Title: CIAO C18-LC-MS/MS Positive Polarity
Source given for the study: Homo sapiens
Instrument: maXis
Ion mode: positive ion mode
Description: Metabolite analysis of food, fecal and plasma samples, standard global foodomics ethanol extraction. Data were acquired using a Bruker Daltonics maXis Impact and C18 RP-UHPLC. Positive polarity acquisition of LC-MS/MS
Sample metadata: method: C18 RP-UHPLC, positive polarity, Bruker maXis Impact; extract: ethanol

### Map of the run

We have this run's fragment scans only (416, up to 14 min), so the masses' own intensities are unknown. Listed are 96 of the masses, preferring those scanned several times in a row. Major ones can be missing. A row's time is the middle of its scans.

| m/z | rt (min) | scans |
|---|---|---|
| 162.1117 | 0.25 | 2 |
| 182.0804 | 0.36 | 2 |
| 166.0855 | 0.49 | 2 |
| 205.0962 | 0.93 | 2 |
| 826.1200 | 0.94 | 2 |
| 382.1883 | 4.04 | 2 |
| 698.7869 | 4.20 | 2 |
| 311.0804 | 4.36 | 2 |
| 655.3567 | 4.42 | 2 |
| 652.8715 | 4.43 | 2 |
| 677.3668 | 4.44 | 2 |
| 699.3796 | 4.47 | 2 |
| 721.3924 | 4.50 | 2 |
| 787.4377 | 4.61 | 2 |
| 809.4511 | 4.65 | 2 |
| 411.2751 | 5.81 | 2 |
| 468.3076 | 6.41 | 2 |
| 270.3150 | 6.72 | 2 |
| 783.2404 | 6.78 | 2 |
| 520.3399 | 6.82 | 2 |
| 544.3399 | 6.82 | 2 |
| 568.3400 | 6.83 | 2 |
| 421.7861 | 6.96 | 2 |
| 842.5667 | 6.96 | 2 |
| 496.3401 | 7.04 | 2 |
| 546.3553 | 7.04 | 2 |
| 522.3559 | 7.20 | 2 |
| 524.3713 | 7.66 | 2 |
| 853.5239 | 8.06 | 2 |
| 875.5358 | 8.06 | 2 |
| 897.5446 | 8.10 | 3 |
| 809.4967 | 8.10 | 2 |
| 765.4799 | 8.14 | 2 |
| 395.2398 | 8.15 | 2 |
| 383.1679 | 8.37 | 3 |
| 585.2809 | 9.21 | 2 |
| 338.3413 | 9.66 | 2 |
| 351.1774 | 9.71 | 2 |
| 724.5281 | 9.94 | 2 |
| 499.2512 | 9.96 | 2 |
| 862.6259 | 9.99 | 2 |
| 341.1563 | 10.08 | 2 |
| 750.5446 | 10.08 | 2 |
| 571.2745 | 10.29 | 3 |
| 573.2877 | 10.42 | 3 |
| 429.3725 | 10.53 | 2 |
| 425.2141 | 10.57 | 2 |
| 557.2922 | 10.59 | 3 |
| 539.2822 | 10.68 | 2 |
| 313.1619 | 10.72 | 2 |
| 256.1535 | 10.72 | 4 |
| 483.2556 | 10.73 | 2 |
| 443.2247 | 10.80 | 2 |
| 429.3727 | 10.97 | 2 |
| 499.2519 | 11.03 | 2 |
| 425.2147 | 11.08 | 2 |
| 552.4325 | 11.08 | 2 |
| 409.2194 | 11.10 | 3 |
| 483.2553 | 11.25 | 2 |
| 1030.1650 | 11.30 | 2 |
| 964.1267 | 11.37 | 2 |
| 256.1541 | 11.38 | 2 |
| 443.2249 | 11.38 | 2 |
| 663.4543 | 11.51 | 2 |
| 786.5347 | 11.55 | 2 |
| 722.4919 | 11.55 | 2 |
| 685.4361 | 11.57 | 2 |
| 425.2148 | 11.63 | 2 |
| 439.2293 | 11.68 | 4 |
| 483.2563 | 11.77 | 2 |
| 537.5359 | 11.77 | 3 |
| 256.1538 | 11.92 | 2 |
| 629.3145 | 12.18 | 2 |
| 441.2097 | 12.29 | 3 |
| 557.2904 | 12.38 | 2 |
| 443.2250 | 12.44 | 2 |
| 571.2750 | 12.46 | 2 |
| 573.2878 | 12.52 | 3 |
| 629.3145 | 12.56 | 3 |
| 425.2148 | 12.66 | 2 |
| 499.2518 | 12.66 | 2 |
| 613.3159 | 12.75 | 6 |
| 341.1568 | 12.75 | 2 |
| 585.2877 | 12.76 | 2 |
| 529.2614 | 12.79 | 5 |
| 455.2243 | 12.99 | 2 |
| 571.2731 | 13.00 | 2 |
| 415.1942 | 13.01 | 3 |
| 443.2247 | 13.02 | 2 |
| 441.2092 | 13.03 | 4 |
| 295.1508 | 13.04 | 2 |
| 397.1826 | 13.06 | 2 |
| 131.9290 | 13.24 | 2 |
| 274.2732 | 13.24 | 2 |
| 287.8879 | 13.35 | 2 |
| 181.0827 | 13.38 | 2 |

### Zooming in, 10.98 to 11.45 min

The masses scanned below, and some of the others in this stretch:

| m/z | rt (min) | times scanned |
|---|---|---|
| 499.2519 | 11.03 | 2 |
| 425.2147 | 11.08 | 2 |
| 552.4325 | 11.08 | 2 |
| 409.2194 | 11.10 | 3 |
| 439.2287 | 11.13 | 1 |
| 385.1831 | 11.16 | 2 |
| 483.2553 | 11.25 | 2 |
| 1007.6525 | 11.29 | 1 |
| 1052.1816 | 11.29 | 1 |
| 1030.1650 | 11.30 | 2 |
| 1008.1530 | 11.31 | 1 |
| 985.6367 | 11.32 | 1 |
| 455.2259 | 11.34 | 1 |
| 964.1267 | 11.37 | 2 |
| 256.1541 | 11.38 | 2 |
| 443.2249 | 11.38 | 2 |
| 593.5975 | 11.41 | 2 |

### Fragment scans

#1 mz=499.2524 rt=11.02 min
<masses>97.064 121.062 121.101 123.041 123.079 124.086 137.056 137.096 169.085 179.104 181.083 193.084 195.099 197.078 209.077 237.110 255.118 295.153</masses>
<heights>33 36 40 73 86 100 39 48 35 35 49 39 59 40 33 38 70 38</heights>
Ion formula probably C23H40NaO10+. Estimated probability 0.56.
Peak formulas, by exact mass: 97.064 = C6H9O+ | 121.062 = C6H10NaO+ | 121.101 = C9H13+ | 137.096 = C9H13O+ | 169.085 = C9H13O3+ | 179.104 = C9H16NaO2+ | 295.153 = C16H23O5+

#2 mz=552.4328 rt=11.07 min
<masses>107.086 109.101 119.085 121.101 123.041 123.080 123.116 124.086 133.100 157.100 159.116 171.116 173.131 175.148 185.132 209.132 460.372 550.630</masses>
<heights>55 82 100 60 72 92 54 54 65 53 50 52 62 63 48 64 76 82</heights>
Small ions: 159.116 C12H15+, 121.101 C9H13+, 109.101 C8H13+, 107.086 C8H11+. No formula scored well. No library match.

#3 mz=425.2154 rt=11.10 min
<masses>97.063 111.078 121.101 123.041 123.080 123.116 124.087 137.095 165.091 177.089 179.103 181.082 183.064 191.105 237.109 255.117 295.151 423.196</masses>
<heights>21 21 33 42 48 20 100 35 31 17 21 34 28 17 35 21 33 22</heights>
C20H34NaO8+; most likely C20H34O8 as [M+Na]+. No structure assigned. This scan alone may not settle the call. Estimated probability 0.73.
Peak formulas, by exact mass: 111.078 = C5H12NaO+ | 121.101 = C9H13+ | 123.116 = C9H15+ | 137.095 = C9H13O+ | 165.091 = C10H13O2+ | 179.103 = C9H16NaO2+

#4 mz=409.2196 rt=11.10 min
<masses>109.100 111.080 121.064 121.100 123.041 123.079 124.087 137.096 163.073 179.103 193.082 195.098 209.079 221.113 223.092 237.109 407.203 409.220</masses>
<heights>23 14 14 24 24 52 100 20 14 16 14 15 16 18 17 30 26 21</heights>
Candidate ion formulas, none certain: C20H34NaO7+ 0.10. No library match.

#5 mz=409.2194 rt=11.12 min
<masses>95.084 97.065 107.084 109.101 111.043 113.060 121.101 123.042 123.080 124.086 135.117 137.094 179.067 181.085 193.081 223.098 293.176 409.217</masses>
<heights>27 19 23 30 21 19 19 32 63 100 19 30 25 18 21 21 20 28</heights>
Small ions: 135.117 C10H15+, 121.101 C9H13+, 109.101 C8H13+. Candidate ion formulas, none certain: C20H34NaO7+ 0.10. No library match.

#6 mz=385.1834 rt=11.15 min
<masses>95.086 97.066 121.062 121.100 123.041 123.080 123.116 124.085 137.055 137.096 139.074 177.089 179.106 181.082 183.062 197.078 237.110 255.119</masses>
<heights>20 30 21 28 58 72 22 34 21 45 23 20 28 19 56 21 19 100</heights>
Small ions: 123.116 C9H15+, 97.066 C6H9O+, 95.086 C7H11+. No formula scored well. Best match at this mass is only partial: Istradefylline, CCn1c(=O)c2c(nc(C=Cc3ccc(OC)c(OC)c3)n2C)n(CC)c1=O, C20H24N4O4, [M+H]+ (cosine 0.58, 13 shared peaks).

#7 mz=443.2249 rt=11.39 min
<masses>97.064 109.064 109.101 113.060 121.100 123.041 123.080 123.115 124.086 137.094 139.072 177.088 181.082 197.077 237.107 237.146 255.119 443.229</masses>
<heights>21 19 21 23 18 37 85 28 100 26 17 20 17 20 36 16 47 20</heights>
Ion formula probably C20H36NaO9+. This ion alone may not settle the call. Estimated probability 0.65.
Peak formulas, by exact mass: 97.064 = C6H9O+ | 109.064 = C7H9O+ | 109.101 = C8H13+ | 113.060 = C6H9O2+ | 121.100 = C9H13+ | 139.072 = C6H12NaO2+ | 177.088 = C9H14NaO2+

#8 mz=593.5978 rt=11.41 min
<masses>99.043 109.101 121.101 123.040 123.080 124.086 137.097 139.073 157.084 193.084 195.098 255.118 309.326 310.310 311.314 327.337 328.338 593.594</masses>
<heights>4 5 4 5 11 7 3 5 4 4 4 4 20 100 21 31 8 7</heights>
[M+H]+ of C38H76N2O2; probably CCCCCCCCCCCCCCCCCC(=O)NCCNC(=O)CCCCCCCCCCCCCCCCC or a near isomer. Estimated probability 0.71. Class: Fatty Acyls.
Peak formulas, by exact mass: 99.043 = C5H7O2+ | 109.101 = C8H13+ | 121.101 = C9H13+ | 139.073 = C8H11O2+ | 309.326 = C20H41N2+ | 310.310 = C20H40NO+ | 327.337 = C20H43N2O+ | 593.594 = C38H77N2O2+ (precursor)

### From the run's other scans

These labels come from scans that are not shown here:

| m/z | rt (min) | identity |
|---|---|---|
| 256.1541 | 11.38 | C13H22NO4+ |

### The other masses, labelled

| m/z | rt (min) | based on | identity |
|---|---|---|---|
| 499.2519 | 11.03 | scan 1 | tentatively C23H40NaO10+ |
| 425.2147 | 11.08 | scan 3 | probably C20H34O8 [M+Na]+ |
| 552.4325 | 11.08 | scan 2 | unlabelled |
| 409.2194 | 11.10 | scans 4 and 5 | unlabelled |
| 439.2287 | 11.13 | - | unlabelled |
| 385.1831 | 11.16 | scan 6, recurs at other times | unlabelled (perhaps background, or a peak's tail) |
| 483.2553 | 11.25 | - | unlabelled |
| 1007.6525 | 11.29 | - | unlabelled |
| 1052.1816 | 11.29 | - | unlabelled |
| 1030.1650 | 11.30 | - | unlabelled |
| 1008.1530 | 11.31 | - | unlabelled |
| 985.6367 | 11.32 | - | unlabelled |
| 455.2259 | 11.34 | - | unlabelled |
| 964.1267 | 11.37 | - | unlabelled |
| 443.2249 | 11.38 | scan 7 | tentatively C20H36NaO9+ |
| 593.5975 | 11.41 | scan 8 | likely CCCCCCCCCCCCCCCCCC(=O)NCCNC(=O)CCCCCCCCCCCCCCCCC or an isomer, C38H76N2O2 [M+H]+, usually a lab contaminant |